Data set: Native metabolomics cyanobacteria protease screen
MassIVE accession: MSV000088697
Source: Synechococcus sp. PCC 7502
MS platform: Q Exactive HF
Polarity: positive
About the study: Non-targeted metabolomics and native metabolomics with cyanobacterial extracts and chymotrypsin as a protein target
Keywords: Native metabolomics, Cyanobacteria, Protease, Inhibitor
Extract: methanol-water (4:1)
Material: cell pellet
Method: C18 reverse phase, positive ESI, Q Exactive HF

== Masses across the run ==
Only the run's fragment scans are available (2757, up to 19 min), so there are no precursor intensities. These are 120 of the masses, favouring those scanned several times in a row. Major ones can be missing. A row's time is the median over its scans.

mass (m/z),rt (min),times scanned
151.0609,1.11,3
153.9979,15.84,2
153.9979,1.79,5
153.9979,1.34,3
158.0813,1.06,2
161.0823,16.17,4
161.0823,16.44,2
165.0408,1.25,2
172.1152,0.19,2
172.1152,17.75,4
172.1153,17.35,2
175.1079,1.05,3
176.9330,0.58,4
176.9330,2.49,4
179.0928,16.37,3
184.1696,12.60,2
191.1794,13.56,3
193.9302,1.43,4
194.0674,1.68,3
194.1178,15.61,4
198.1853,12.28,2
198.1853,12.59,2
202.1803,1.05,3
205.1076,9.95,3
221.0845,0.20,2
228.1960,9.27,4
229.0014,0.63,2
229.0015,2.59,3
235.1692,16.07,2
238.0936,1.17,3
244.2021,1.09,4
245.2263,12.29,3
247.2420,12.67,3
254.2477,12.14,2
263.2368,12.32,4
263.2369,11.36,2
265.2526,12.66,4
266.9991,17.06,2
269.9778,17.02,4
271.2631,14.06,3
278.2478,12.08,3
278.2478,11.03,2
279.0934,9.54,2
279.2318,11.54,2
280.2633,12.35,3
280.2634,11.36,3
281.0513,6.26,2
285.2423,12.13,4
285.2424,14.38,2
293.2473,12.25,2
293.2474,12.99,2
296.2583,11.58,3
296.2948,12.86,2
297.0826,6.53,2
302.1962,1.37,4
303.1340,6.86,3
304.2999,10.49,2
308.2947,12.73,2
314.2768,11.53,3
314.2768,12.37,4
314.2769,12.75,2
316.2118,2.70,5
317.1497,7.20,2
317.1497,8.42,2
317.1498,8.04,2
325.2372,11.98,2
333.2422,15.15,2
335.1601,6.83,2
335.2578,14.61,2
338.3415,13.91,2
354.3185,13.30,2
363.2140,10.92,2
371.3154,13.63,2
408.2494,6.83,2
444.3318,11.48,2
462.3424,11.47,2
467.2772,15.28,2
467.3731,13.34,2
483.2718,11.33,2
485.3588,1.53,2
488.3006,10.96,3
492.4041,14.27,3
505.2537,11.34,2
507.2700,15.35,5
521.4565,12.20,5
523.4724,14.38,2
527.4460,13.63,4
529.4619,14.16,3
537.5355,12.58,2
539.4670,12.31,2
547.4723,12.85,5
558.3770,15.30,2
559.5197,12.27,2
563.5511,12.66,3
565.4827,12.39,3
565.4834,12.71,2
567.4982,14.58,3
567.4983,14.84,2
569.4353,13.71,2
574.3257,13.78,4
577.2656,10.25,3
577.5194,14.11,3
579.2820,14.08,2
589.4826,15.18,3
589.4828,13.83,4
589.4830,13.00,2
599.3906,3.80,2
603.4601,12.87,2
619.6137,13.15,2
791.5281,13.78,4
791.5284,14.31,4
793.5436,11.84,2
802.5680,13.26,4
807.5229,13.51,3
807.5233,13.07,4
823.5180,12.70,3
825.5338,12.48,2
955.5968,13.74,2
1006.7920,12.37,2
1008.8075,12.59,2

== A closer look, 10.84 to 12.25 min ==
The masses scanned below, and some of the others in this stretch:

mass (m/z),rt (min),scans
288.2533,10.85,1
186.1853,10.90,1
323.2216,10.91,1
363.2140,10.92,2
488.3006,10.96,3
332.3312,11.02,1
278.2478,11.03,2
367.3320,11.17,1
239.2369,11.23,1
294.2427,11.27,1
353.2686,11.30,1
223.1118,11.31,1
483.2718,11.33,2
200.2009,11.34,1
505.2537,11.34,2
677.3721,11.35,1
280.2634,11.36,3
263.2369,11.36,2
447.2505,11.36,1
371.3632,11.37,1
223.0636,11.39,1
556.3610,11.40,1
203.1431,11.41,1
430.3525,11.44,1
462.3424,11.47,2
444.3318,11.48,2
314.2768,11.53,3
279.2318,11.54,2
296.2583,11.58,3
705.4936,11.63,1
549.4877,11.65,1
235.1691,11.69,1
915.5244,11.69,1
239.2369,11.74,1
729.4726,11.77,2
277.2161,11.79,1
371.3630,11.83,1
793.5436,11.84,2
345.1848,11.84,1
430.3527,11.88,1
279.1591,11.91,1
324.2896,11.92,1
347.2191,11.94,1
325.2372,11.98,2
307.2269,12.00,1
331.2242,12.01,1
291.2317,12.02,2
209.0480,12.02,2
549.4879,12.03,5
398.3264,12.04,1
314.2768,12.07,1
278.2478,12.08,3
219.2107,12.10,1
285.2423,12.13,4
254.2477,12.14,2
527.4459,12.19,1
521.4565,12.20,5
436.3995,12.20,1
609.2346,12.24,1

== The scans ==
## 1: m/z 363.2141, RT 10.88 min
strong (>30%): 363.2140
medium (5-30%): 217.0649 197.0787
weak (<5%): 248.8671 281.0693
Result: Tentative composition C19H32NaO5+. Another ion of the same compound would help confirm this.

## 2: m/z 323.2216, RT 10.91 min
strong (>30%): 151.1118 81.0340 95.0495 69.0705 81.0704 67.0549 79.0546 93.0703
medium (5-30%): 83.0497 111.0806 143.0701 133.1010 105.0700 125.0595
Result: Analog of FA 18:3;O; mass difference +27.9949, +CO. Ion C19H31O4+, neutral C19H30O4. The scaffold is a hypothesis.
Peak assignments: 151.1118 C10H15O+; 133.1010 C10H13+; 125.0595 C7H9O2+; 111.0806 C7H11O+; 105.0700 C8H9+; 95.0495 C6H7O+; 93.0703 C7H9+; 83.0497 C5H7O+; 81.0704 C6H9+; 81.0340 C5H5O+; 79.0546 C6H7+; 69.0705 C5H9+; 67.0549 C5H7+

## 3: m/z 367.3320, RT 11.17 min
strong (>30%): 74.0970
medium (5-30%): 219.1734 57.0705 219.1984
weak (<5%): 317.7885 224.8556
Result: Tentative composition C22H43N2O2+. A better scan would help confirm this.
Peak assignments: 74.0970 C4H12N+; 57.0705 C4H9+

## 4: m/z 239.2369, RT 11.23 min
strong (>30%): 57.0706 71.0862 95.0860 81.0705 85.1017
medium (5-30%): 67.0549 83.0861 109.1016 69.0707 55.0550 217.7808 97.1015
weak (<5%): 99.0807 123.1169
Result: Ion formula C16H31O+; adduct and structure open.
Peak assignments: 123.1169 C9H15+; 109.1016 C8H13+; 99.0807 C6H11O+; 97.1015 C7H13+; 95.0860 C7H11+; 85.1017 C6H13+; 83.0861 C6H11+; 81.0705 C6H9+; 71.0862 C5H11+; 69.0707 C5H9+; 67.0549 C5H7+; 57.0706 C4H9+; 55.0550 C4H7+

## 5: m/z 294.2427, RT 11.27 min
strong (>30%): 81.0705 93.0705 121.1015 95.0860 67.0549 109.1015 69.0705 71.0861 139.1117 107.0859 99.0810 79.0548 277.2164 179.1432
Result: Ion formula C18H32NO2+; adduct and structure open.
Peak assignments: 277.2164 C18H29O2+ loss of NH3; 179.1432 C12H19O+; 139.1117 C9H15O+; 121.1015 C9H13+; 109.1015 C8H13+; 107.0859 C8H11+; 99.0810 C6H11O+; 95.0860 C7H11+; 93.0705 C7H9+; 81.0705 C6H9+; 79.0548 C6H7+; 71.0861 C5H11+; 69.0705 C5H9+; 67.0549 C5H7+

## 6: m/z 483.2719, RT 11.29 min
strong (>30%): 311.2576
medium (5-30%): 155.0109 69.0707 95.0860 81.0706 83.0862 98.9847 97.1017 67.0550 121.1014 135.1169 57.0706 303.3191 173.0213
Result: Ion formula C22H44O9P+; adduct and structure open.

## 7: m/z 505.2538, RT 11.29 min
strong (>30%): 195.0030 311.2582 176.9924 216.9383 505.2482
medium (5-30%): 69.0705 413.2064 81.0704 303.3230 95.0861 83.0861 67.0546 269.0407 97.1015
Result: Lipid LPG 16:1 (C22H43O9P, [M+Na]+); chains and positions are not fixed. Another ion of the same compound would help confirm this.
Peak assignments: 311.2582 C19H35O3+; 269.0407 C6H15NaO8P+; 195.0030 C3H9NaO6P+; 176.9924 C3H7NaO5P+; 97.1015 C7H13+; 95.0861 C7H11+; 83.0861 C6H11+; 81.0704 C6H9+; 69.0705 C5H9+; 67.0546 C5H7+

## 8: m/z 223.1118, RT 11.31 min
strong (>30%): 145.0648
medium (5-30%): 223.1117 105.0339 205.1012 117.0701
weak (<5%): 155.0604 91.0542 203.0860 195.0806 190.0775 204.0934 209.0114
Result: Ion C16H15O+, likely [M+H]+ of C16H14O; structure open.
Peak assignments: 223.1117 precursor; 205.1012 C16H13+ loss of H2O; 145.0648 C10H9O+ loss of C6H6; 117.0701 C9H9+; 105.0339 C7H5O+
Chance of each structure for C16H14O [M+H]+: 4-phenyl-3,4-dihydro-2H-naphthalen-1-one, O=C1CCC(c2ccccc2)c2ccccc21: 0.09; Dypnone, CC(=CC(=O)c1ccccc1)c1ccccc1: 0.07; other: 0.84

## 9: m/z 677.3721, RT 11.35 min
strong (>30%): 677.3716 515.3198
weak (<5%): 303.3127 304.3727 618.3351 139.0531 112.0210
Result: Tentative composition C31H58NaO14+.
Peak assignments: 677.3716 precursor; 515.3198 C25H48NaO9+

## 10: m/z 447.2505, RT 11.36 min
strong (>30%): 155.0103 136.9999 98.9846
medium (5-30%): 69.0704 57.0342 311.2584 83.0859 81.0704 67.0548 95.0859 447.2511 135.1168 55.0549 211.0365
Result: Fragments with one fitting formula: 135.1168 C10H15+, 95.0859 C7H11+, 83.0859 C6H11+, 81.0704 C6H9+, 69.0704 C5H9+, 67.0548 C5H7+.

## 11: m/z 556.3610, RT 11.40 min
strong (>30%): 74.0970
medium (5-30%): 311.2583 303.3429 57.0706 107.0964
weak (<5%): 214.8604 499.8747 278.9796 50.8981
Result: Ranked ion formulas (unconfirmed): C26H55NO9P+ 0.43. Fragments with one fitting formula: 74.0970 C4H12N+.

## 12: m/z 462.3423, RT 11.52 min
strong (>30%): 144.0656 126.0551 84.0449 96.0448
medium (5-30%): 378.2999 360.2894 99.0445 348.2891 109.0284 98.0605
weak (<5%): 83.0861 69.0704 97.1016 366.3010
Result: Ion C24H48NO7+, likely [M+H]+ of C24H47NO7; structure open.
Peak assignments: 144.0656 C6H10NO3+; 126.0551 C6H8NO2+; 109.0284 C6H5O2+; 99.0445 C5H7O2+; 98.0605 C5H8NO+; 96.0448 C5H6NO+; 84.0449 C4H6NO+; 83.0861 C6H11+

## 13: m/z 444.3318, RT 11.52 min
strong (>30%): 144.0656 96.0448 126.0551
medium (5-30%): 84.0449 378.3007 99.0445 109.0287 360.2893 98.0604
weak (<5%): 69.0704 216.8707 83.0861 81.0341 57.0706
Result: Elutes with scan 12, and together they fit one molecule, C24H47NO7, as [M+H]+ there and [M+H-H2O]+ here. That would make the ion C24H46NO6+.
Peak assignments: 378.3007 C23H40NO3+; 144.0656 C6H10NO3+; 126.0551 C6H8NO2+; 109.0287 C6H5O2+; 99.0445 C5H7O2+; 98.0604 C5H8NO+; 96.0448 C5H6NO+; 84.0449 C4H6NO+; 83.0861 C6H11+; 69.0704 C5H9+

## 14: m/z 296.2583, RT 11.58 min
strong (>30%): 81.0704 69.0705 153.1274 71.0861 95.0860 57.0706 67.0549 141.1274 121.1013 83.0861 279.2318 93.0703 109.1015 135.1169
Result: Ion formula C18H34NO2+; adduct and structure open.
Peak assignments: 153.1274 C10H17O+; 141.1274 C9H17O+; 135.1169 C10H15+; 121.1013 C9H13+; 109.1015 C8H13+; 95.0860 C7H11+; 93.0703 C7H9+; 83.0861 C6H11+; 81.0704 C6H9+; 71.0861 C5H11+; 69.0705 C5H9+; 67.0549 C5H7+; 57.0706 C4H9+

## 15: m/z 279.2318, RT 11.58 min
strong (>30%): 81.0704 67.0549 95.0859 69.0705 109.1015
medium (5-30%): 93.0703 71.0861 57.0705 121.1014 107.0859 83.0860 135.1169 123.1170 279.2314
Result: Ion formula C18H31O2+; adduct and structure open.
Peak assignments: 279.2314 precursor; 135.1169 C10H15+; 123.1170 C9H15+; 121.1014 C9H13+; 109.1015 C8H13+; 107.0859 C8H11+; 95.0859 C7H11+; 93.0703 C7H9+; 83.0860 C6H11+; 81.0704 C6H9+; 71.0861 C5H11+; 69.0705 C5H9+; 67.0549 C5H7+; 57.0705 C4H9+

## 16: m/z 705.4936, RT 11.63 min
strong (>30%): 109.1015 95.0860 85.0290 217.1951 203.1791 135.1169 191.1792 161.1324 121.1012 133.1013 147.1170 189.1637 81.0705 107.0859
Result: Tentative composition C41H69O9+.
Peak assignments: 217.1951 C16H25+; 203.1791 C15H23+; 191.1792 C14H23+; 189.1637 C14H21+; 161.1324 C12H17+; 147.1170 C11H15+; 135.1169 C10H15+; 133.1013 C10H13+; 121.1012 C9H13+; 109.1015 C8H13+; 107.0859 C8H11+; 95.0860 C7H11+; 85.0290 C4H5O2+; 81.0705 C6H9+

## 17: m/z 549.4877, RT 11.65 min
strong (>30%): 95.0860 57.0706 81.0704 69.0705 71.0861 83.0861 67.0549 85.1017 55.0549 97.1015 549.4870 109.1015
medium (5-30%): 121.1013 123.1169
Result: Ion C35H65O4+, likely [M+H-H2O]+ of C35H66O5; structure open.
Peak assignments: 549.4870 precursor; 123.1169 C9H15+; 121.1013 C9H13+; 109.1015 C8H13+; 97.1015 C7H13+; 95.0860 C7H11+; 85.1017 C6H13+; 83.0861 C6H11+; 81.0704 C6H9+; 71.0861 C5H11+; 69.0705 C5H9+; 67.0549 C5H7+; 57.0706 C4H9+; 55.0549 C4H7+

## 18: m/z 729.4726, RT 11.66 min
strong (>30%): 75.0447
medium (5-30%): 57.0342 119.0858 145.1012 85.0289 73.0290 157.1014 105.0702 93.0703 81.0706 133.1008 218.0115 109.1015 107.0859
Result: Tentative composition C46H65O7+.
Peak assignments: 157.1014 C12H13+; 145.1012 C11H13+; 133.1008 C10H13+; 119.0858 C9H11+; 109.1015 C8H13+; 107.0859 C8H11+; 105.0702 C8H9+; 93.0703 C7H9+; 85.0289 C4H5O2+; 81.0706 C6H9+; 75.0447 C3H7O2+; 73.0290 C3H5O2+; 57.0342 C3H5O+

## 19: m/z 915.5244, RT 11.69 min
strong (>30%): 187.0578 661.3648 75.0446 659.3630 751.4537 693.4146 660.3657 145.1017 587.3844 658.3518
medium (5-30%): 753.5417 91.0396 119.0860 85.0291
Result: Fragments with one fitting formula: 145.1017 C11H13+, 119.0860 C9H11+, 91.0396 C3H7O3+, 85.0291 C4H5O2+, 75.0446 C3H7O2+.

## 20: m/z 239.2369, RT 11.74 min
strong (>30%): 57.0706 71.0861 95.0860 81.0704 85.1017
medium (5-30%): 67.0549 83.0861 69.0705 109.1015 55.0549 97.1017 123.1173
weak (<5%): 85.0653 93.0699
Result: Ion formula C16H31O+; adduct and structure open.
Peak assignments: 123.1173 C9H15+; 109.1015 C8H13+; 97.1017 C7H13+; 95.0860 C7H11+; 85.1017 C6H13+; 83.0861 C6H11+; 81.0704 C6H9+; 71.0861 C5H11+; 69.0705 C5H9+; 67.0549 C5H7+; 57.0706 C4H9+; 55.0549 C4H7+

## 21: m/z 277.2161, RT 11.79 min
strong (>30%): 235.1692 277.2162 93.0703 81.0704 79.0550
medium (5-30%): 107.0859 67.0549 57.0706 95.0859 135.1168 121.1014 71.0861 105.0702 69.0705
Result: Ion formula C18H29O2+; adduct and structure open.
Peak assignments: 277.2162 precursor; 235.1692 C15H23O2+ loss of C3H6; 135.1168 C10H15+; 121.1014 C9H13+; 107.0859 C8H11+; 105.0702 C8H9+; 95.0859 C7H11+; 93.0703 C7H9+; 81.0704 C6H9+; 79.0550 C6H7+; 71.0861 C5H11+; 69.0705 C5H9+; 67.0549 C5H7+; 57.0706 C4H9+

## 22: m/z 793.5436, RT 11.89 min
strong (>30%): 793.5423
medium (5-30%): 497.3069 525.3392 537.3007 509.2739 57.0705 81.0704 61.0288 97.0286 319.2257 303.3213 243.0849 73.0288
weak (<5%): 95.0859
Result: Fragments with one fitting formula: 97.0286 C5H5O2+, 95.0859 C7H11+, 81.0704 C6H9+, 73.0288 C3H5O2+, 61.0288 C2H5O2+, 57.0705 C4H9+.

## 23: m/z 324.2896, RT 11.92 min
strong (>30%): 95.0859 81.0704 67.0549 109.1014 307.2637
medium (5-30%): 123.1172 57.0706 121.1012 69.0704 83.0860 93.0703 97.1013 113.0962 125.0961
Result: Ion C20H38NO2+, likely [M+NH4]+ of C20H34O2; structure open.
Peak assignments: 307.2637 C20H35O2+ loss of NH3; 125.0961 C8H13O+; 123.1172 C9H15+; 121.1012 C9H13+; 113.0962 C7H13O+; 109.1014 C8H13+; 97.1013 C7H13+; 95.0859 C7H11+; 93.0703 C7H9+; 83.0860 C6H11+; 81.0704 C6H9+; 69.0704 C5H9+; 67.0549 C5H7+; 57.0706 C4H9+

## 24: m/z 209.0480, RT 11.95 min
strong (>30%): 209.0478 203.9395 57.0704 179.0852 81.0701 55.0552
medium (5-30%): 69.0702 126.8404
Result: Likely inorganic or metal-containing ion. A better scan would help confirm this.

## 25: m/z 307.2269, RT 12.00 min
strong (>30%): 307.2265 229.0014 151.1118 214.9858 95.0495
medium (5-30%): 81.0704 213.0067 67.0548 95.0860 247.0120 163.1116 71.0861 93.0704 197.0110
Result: Ion formula C19H31O3+; adduct and structure open. A better scan would help confirm this.
Peak assignments: 307.2265 precursor; 163.1116 C11H15O+; 151.1118 C10H15O+; 95.0860 C7H11+; 95.0495 C6H7O+; 93.0704 C7H9+; 81.0704 C6H9+; 71.0861 C5H11+; 67.0548 C5H7+

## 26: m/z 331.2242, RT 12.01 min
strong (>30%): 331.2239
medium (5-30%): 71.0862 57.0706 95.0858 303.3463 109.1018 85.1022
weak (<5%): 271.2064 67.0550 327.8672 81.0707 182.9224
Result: Ion formula C19H32NaO3+; adduct and structure open. Another ion of the same compound would help confirm this.
Peak assignments: 331.2239 precursor; 271.2064 C19H27O+; 109.1018 C8H13+; 95.0858 C7H11+; 85.1022 C6H13+; 81.0707 C6H9+; 71.0862 C5H11+; 67.0550 C5H7+; 57.0706 C4H9+

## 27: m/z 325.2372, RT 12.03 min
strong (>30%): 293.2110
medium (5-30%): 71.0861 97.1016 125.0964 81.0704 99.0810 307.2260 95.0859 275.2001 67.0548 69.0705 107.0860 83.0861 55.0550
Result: Ion formula C19H33O4+; adduct and structure open.

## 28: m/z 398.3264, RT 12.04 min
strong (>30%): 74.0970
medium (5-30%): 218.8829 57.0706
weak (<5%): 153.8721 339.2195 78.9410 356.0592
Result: Tentative composition C23H44NO4+.
Peak assignments: 74.0970 C4H12N+; 57.0706 C4H9+

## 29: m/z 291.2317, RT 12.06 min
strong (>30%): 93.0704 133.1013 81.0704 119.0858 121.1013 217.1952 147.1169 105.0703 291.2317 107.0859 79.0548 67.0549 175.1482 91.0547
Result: Ion formula C19H31O2+; adduct and structure open. Class: Fatty Acyls.
Peak assignments: 291.2317 precursor; 217.1952 C16H25+ loss of C3H6O2; 175.1482 C13H19+; 147.1169 C11H15+; 133.1013 C10H13+; 121.1013 C9H13+; 119.0858 C9H11+; 107.0859 C8H11+; 105.0703 C8H9+; 93.0704 C7H9+; 91.0547 C7H7+; 81.0704 C6H9+; 79.0548 C6H7+; 67.0549 C5H7+

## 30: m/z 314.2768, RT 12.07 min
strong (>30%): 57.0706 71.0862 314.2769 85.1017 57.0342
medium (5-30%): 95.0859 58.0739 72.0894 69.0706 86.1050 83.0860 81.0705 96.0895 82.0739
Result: Fragments with one fitting formula: 95.0859 C7H11+, 85.1017 C6H13+, 83.0860 C6H11+, 81.0705 C6H9+, 71.0862 C5H11+, 69.0706 C5H9+.

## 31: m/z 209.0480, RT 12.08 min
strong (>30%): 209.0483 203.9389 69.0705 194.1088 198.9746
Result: Likely inorganic or metal-containing ion. A better scan would help confirm this.

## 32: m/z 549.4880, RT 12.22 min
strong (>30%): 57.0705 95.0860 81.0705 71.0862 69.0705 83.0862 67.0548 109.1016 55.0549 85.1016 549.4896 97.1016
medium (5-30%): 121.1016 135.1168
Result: Ion C35H65O4+, likely [M+H-H2O]+ of C35H66O5; structure open.
Peak assignments: 549.4896 precursor; 135.1168 C10H15+; 121.1016 C9H13+; 109.1016 C8H13+; 97.1016 C7H13+; 95.0860 C7H11+; 85.1016 C6H13+; 83.0862 C6H11+; 81.0705 C6H9+; 71.0862 C5H11+; 69.0705 C5H9+; 67.0548 C5H7+; 57.0705 C4H9+; 55.0549 C4H7+

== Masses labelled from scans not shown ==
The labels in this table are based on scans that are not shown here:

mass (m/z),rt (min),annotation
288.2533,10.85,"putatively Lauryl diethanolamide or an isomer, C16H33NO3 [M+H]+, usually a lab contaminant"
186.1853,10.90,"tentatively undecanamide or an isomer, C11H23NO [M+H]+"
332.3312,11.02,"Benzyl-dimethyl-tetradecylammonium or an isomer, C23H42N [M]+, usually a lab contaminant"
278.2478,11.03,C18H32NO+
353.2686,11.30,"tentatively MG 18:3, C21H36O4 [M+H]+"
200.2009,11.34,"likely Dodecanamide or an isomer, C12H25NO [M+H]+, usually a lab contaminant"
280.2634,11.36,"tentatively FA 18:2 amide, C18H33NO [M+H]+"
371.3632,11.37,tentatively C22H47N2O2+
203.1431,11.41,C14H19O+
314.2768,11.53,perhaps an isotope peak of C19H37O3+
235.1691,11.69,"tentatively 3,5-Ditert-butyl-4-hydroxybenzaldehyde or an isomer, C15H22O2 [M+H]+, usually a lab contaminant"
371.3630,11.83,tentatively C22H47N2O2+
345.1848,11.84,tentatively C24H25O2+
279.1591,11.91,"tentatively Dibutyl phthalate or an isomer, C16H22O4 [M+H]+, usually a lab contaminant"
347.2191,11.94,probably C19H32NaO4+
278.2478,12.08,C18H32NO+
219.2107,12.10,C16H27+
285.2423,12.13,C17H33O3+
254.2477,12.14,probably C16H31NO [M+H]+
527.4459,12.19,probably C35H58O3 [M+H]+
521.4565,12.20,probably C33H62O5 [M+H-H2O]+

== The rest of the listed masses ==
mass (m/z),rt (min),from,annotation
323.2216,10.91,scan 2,C19H31O4+
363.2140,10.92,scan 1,tentatively C19H32NaO5+
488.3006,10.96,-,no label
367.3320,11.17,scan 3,tentatively C22H43N2O2+
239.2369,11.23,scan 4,C16H31O+
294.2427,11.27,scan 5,C18H32NO2+
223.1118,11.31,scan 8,probably C16H14O [M+H]+
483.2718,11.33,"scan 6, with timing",probably [M+H]+ of the molecule that gives 505.2537 (likely LPG 16:1)
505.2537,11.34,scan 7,"likely LPG 16:1, C22H43O9P [M+Na]+"
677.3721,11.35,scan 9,tentatively C31H58NaO14+
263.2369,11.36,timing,probably [M+H-NH3]+ of the molecule that gives 280.2634 (tentatively FA 18:2 amide)
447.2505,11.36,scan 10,no label
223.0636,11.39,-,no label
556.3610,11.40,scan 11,no label
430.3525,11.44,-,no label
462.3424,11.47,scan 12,probably C24H47NO7 [M+H]+
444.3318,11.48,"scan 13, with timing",probably [M+H-H2O]+ of the molecule that gives 462.3424 (C24H47NO7)
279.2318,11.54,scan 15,C18H31O2+
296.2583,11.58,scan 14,C18H34NO2+
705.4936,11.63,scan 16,tentatively C41H69O9+
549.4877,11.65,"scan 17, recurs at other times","probably C35H66O5 [M+H-H2O]+ (perhaps background, or a peak's tail)"
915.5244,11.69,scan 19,no label
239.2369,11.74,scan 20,C16H31O+
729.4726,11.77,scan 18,tentatively C46H65O7+
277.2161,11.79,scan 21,C18H29O2+
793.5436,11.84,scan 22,no label
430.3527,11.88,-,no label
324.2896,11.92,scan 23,probably C20H34O2 [M+NH4]+
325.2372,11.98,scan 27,probably C19H33O4+
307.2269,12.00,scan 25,probably C19H31O3+
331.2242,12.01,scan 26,probably C19H32NaO3+
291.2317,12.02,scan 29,C19H31O2+
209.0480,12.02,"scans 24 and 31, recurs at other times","probably an inorganic or metal-containing ion (perhaps background, or a peak's tail)"
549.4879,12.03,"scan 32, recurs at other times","probably C35H66O5 [M+H-H2O]+ (perhaps background, or a peak's tail)"
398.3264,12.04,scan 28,tentatively C23H44NO4+
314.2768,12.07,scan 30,no label
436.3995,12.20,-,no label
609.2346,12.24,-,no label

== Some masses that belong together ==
- At 11.34 min, 2 masses probably come from one molecule, likely LPG 16:1 (C22H43O9P): 505.2537 [M+Na]+ and 483.2718 [M+H]+.
- At 11.36 min, 2 masses probably come from one molecule, tentatively FA 18:2 amide (C18H33NO): 280.2634 [M+H]+ and 263.2369 [M+H-NH3]+.
- At 11.47 min, 2 masses probably come from one molecule, C24H47NO7: 462.3424 [M+H]+ and 444.3318 [M+H-H2O]+.